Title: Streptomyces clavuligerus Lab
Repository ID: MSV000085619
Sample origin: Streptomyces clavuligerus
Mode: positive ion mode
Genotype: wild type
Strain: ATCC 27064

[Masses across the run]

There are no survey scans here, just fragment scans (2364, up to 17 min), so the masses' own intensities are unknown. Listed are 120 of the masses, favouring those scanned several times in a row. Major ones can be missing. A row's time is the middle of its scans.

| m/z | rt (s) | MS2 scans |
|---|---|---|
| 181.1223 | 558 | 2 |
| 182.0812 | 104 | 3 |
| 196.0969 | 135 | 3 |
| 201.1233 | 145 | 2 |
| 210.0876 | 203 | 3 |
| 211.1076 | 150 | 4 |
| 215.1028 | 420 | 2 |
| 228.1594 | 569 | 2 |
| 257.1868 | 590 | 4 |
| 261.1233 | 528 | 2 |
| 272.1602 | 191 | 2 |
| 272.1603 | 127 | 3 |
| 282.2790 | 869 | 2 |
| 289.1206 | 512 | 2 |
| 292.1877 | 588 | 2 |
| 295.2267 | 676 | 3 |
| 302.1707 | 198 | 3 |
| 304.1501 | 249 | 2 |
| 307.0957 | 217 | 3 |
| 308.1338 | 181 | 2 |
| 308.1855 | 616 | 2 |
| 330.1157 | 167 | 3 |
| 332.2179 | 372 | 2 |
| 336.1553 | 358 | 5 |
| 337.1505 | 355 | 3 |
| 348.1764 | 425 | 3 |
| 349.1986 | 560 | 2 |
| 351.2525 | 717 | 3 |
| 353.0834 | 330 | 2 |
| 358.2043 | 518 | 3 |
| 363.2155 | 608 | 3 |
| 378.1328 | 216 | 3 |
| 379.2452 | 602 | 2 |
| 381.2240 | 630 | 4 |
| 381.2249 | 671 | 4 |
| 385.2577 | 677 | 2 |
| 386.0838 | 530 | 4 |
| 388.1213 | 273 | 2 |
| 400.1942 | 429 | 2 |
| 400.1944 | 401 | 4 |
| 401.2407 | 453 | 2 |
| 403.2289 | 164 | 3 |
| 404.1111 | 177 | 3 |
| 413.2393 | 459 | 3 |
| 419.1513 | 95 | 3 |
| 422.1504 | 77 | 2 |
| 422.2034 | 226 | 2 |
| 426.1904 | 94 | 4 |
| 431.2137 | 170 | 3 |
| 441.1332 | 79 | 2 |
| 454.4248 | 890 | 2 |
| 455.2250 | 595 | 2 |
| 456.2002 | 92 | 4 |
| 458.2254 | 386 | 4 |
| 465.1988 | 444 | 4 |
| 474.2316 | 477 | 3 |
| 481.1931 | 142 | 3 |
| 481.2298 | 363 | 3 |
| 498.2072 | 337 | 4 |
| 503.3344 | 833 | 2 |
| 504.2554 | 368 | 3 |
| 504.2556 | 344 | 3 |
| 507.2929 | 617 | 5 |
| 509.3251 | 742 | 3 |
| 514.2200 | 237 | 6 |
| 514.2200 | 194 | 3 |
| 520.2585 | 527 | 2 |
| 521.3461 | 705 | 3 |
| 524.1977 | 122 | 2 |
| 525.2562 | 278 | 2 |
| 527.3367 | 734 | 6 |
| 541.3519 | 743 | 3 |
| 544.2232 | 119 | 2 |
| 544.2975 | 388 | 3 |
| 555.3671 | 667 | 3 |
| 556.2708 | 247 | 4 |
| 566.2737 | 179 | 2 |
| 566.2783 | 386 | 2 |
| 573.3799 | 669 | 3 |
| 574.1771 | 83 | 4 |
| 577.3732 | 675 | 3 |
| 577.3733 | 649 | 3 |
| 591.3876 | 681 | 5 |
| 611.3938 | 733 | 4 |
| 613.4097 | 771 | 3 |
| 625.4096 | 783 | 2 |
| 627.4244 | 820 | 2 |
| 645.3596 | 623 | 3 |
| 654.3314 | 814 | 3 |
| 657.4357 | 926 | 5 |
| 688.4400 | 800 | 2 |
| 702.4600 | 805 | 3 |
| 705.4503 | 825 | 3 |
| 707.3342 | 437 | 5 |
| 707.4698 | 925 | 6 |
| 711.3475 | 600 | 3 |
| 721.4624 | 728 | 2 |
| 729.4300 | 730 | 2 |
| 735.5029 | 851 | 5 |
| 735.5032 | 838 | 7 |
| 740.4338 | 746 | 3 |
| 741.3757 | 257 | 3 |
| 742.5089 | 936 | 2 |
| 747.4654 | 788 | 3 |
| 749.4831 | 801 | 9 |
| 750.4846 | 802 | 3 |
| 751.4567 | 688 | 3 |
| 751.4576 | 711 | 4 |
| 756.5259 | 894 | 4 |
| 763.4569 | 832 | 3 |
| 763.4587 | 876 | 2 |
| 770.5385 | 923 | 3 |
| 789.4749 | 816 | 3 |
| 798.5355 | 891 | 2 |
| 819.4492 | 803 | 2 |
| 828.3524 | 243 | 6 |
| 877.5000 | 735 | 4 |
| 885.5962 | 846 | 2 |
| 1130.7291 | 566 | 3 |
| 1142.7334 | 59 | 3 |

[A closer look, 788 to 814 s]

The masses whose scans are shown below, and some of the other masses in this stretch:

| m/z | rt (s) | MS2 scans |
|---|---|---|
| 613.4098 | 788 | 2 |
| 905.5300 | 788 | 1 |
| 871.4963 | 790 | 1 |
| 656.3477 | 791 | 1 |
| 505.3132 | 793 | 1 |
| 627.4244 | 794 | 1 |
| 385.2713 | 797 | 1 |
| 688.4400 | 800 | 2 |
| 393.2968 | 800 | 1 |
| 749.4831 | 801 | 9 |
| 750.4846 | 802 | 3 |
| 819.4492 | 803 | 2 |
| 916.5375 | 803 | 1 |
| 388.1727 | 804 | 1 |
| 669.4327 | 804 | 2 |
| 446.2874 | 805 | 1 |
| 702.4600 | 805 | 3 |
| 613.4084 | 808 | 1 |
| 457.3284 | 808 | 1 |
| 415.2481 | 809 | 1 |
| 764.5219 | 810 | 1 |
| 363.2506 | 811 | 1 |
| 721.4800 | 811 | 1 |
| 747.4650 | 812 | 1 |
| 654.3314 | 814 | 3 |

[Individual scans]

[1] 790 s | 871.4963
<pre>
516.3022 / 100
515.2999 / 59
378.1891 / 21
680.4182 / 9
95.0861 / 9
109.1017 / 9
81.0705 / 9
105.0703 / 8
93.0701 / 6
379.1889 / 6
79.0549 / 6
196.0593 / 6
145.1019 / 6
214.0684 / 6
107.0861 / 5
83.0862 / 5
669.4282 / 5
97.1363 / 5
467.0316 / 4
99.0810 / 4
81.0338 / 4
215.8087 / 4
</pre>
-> By mass alone: 109.1017 C8H13+, 107.0861 C8H11+, 105.0703 C8H9+, 95.0861 C7H11+, 93.0701 C7H9+. No confident formula. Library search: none.

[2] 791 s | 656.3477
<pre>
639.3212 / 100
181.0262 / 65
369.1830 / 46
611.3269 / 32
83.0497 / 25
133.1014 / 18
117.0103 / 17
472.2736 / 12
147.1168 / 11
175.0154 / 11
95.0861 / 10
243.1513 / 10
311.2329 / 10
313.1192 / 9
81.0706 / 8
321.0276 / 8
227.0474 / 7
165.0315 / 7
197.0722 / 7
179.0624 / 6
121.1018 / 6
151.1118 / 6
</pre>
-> Mass differences fit NH3 to 639.3212, CH3NO to 611.3269. By mass alone: 151.1118 C10H15O+, 147.1168 C11H15+, 133.1014 C10H13+, 121.1018 C9H13+, 95.0861 C7H11+. No confident formula. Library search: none.

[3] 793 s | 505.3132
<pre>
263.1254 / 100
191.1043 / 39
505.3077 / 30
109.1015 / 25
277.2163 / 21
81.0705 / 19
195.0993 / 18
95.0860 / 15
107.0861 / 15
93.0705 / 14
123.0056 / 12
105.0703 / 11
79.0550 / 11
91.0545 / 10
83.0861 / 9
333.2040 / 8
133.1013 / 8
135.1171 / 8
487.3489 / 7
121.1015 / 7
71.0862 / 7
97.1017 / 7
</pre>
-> By mass alone: 109.1015 C8H13+, 107.0861 C8H11+, 105.0703 C8H9+, 95.0860 C7H11+, 91.0545 C7H7+. Formula candidates: C27H46NaO7+ 0.23. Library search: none.

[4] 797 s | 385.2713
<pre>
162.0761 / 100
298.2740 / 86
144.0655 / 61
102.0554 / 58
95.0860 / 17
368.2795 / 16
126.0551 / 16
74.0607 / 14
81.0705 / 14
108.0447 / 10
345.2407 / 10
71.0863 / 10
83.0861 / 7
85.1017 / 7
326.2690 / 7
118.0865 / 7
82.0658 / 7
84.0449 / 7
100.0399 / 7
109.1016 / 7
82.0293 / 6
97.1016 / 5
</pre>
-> By mass alone: 162.0761 C6H12NO4+, 144.0655 C6H10NO3+, 126.0551 C6H8NO2+, 102.0554 C4H8NO2+, 95.0860 C7H11+. No confident formula. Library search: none.

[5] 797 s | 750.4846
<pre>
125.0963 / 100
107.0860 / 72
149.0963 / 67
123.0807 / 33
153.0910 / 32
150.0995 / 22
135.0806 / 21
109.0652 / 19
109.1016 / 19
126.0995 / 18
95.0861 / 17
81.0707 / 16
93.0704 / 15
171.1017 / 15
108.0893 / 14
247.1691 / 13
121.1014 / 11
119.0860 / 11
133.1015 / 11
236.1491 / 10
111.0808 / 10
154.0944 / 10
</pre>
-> Ion formula probably C42H69O11+. What was isolated is the M+1 isotope of that ion.

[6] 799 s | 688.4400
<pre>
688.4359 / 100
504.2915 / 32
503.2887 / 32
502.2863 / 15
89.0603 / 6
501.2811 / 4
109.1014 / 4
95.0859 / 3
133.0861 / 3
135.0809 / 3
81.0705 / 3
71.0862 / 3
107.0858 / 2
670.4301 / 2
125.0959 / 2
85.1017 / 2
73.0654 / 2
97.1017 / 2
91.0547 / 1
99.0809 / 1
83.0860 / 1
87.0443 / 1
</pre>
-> By mass alone: 135.0809 C9H11O+, 133.0861 C6H13O3+, 109.1014 C8H13+, 107.0858 C8H11+, 95.0859 C7H11+. No confident formula. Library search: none.

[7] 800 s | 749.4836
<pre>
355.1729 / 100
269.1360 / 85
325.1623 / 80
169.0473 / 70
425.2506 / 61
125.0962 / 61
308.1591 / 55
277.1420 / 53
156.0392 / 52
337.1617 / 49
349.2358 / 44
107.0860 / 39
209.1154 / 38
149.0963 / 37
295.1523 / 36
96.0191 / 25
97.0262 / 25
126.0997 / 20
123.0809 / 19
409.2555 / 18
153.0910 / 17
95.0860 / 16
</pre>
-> Composition C42H69O11+; not identified further. This scan alone may not settle the call.

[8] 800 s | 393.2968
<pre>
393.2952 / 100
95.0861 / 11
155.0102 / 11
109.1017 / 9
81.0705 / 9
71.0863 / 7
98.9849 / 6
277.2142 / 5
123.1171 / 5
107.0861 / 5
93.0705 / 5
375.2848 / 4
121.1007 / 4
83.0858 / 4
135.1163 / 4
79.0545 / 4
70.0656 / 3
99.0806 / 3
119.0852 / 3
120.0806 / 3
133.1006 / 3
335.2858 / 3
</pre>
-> By mass alone: 123.1171 C9H15+, 109.1017 C8H13+, 107.0861 C8H11+, 95.0861 C7H11+, 93.0705 C7H9+. No confident formula. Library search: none.

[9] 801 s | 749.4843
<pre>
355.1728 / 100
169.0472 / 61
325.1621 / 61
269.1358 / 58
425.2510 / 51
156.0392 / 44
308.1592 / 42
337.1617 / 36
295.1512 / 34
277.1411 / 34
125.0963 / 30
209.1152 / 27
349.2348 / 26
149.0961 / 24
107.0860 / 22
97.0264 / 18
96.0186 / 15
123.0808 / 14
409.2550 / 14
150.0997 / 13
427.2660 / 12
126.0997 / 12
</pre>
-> Composition C42H69O11+; not identified further. This scan alone may not settle the call.

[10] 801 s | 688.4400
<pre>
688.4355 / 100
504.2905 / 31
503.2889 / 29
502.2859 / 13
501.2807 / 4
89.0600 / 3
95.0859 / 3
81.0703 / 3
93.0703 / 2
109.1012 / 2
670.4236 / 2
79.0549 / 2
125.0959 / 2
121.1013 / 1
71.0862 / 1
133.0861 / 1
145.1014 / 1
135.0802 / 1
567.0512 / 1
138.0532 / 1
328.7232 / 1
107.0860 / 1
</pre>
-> By mass alone: 109.1012 C8H13+, 95.0859 C7H11+, 93.0703 C7H9+, 89.0600 C4H9O2+, 81.0703 C6H9+. No confident formula. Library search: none.

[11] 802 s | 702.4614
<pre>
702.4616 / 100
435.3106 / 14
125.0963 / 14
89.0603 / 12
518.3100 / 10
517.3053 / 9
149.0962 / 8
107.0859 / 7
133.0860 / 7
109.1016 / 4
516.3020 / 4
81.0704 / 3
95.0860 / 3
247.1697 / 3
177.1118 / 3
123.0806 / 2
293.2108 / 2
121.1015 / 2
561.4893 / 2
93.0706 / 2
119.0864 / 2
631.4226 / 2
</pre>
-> By mass alone: 149.0962 C10H13O+, 133.0860 C6H13O3+, 125.0963 C8H13O+, 107.0859 C8H11+, 89.0603 C4H9O2+. No confident formula. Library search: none.

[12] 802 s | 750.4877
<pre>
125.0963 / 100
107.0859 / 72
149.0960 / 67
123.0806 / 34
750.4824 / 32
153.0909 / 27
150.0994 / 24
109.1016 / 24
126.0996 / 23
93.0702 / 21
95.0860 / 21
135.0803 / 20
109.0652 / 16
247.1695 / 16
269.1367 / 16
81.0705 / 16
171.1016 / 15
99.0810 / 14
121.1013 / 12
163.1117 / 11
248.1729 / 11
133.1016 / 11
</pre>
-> Ion formula probably C42H69O11+. What was isolated is the M+1 isotope of that ion.

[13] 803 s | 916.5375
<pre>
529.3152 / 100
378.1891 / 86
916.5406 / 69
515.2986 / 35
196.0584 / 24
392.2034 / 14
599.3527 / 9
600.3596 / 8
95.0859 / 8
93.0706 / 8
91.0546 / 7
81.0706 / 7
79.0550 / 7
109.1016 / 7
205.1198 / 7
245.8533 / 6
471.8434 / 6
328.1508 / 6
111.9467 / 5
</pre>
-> Ion formula probably C48H79NNaO14+.

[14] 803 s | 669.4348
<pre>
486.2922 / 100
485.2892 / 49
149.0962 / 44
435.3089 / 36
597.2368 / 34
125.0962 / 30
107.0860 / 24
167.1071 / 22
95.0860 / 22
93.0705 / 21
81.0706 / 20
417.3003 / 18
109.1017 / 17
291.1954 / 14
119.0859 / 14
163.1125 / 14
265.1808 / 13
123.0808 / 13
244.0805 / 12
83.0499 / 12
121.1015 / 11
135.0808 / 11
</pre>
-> By mass alone: 167.1071 C10H15O2+, 149.0962 C10H13O+, 125.0962 C8H13O+, 107.0860 C8H11+, 95.0860 C7H11+. No confident formula. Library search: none.

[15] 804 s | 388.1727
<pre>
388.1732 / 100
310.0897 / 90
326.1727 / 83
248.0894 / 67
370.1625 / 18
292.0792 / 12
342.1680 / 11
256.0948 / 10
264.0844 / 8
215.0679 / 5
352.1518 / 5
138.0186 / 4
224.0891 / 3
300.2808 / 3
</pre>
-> Mass differences fit H2O to 370.1625, CH2O2 to 342.1680. Likely formula C19H27NO6 ([M+Na]+, ion C19H27NNaO6+).
Candidates for C19H27NO6 [M+Na]+, with the chance of each: Harzianic acid, CCCC=CC=CC(O)=C1C(=O)C(CC(O)(C(=O)O)C(C)C)N(C)C1=O (0.44) | CCCC=CC=CC(O)=C1C(=O)NC(CC(O)(C(=O)O)C(C)CC)C1=O (in silico) (0.03) | none of these (0.53)

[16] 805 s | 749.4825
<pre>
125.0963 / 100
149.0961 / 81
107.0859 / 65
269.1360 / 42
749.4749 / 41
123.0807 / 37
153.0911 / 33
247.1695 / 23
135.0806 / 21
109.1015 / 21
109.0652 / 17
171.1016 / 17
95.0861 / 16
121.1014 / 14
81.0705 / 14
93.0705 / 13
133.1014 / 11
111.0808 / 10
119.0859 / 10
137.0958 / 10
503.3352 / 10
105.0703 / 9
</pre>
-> Composition C42H69O11+; not identified further.

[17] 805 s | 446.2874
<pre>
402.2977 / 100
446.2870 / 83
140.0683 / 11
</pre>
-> Likely formula C24H41NO5 ([M+Na]+, ion C24H41NNaO5+).

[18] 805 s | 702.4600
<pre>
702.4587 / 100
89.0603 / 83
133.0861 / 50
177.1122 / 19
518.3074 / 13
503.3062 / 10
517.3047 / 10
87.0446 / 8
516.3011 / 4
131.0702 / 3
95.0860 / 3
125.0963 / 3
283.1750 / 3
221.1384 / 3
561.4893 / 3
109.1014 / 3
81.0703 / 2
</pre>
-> By mass alone: 133.0861 C6H13O3+, 89.0603 C4H9O2+, 87.0446 C4H7O2+. No confident formula. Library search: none.

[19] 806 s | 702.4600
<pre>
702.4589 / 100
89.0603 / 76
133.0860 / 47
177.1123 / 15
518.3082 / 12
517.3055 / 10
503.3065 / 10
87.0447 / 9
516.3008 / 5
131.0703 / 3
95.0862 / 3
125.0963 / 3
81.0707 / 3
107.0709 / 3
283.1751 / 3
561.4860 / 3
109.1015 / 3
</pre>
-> By mass alone: 133.0860 C6H13O3+, 89.0603 C4H9O2+. No confident formula. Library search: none.

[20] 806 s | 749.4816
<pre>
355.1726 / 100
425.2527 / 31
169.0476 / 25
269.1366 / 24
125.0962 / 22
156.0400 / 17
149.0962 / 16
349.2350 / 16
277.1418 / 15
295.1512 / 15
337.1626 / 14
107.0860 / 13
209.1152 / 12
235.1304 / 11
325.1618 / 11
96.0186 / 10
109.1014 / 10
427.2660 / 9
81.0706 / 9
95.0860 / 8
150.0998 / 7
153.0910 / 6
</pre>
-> Composition C42H69O11+; not identified further. This scan alone may not settle the call.

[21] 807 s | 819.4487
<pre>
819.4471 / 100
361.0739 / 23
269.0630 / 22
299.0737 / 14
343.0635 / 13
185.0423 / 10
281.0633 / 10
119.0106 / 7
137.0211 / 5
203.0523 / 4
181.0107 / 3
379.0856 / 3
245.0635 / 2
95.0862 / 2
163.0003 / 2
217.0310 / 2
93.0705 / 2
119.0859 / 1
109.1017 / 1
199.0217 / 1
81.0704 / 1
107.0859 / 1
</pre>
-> Likely formula C42H68O14 ([M+Na]+, ion C42H68NaO14+). Class: Prenol lipids.
Candidates for C42H68O14 [M+Na]+, with the chance of each: Soyasaponin III, CC1(C)CC(O)C2(C)CCC3(C)C(=CCC4C5(C)CCC(OC6OC(C(=O)O)C(O)C(O)C6OC6OC(CO)C(O)C(O)C6O)C(C)(CO)C5CCC43C)C2C1 (0.47) | CC1(C)CCC2(CO)C(O)CC3(C)C(=CCC4C5(C)CCC(OC6OC(C(=O)O)C(O)C(O)C6OC6OC(CO)C(O)C(O)C6O)C(C)(C)C5CCC43C)C2C1 (0.05) | CC1(C)CCC2(C(=O)O)CCC3(C)C(CCC4C5(C)CCCC(C)(OC6OC(C(=O)O)C(O)C(O)C6OC6OC(CO)C(O)C(O)C6O)C5CCC43C)C2(C)C1 (0.04) | none of these (0.44)

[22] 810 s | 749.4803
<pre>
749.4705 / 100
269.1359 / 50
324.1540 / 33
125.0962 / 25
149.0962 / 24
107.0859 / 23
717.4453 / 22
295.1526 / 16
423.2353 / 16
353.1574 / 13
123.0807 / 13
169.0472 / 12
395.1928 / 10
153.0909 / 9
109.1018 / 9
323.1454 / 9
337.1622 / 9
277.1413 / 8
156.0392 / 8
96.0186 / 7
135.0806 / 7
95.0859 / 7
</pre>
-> By mass alone: 149.0962 C10H13O+, 125.0962 C8H13O+, 123.0807 C8H11O+, 109.1018 C8H13+, 107.0859 C8H11+. No confident formula. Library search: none.

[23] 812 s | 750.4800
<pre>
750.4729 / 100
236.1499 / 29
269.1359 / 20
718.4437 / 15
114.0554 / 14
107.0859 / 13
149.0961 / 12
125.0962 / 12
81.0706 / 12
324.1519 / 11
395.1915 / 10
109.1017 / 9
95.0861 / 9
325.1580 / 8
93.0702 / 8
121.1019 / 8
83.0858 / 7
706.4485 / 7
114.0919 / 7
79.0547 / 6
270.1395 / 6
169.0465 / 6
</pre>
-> By mass alone: 149.0961 C10H13O+, 125.0962 C8H13O+, 114.0554 C5H8NO2+, 109.1017 C8H13+, 107.0859 C8H11+. No confident formula. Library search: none.

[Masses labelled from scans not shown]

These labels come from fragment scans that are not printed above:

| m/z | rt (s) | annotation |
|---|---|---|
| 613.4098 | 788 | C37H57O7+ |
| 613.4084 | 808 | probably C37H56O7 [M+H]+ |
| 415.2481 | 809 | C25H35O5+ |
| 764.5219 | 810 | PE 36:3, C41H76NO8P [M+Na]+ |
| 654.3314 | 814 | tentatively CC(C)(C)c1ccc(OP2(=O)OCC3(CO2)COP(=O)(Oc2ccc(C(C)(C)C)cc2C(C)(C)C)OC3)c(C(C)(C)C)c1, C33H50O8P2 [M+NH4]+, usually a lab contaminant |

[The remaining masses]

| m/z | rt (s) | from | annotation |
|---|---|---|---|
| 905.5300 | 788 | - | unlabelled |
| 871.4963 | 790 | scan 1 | unlabelled |
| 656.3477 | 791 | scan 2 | unlabelled |
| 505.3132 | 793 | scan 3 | unlabelled |
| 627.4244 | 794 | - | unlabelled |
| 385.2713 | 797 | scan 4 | unlabelled |
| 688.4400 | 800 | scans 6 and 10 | unlabelled |
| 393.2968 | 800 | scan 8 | unlabelled |
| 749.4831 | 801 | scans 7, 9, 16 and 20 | probably C42H69O11+ |
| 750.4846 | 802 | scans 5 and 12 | perhaps an isotope peak of C42H69O11+ |
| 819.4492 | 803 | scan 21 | probably C42H68O14 [M+Na]+ |
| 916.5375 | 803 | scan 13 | tentatively C48H79NNaO14+ |
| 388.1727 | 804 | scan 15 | probably C19H27NO6 [M+Na]+ |
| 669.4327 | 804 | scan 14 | unlabelled |
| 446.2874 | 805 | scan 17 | probably C24H41NO5 [M+Na]+ |
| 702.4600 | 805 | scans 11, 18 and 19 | unlabelled |
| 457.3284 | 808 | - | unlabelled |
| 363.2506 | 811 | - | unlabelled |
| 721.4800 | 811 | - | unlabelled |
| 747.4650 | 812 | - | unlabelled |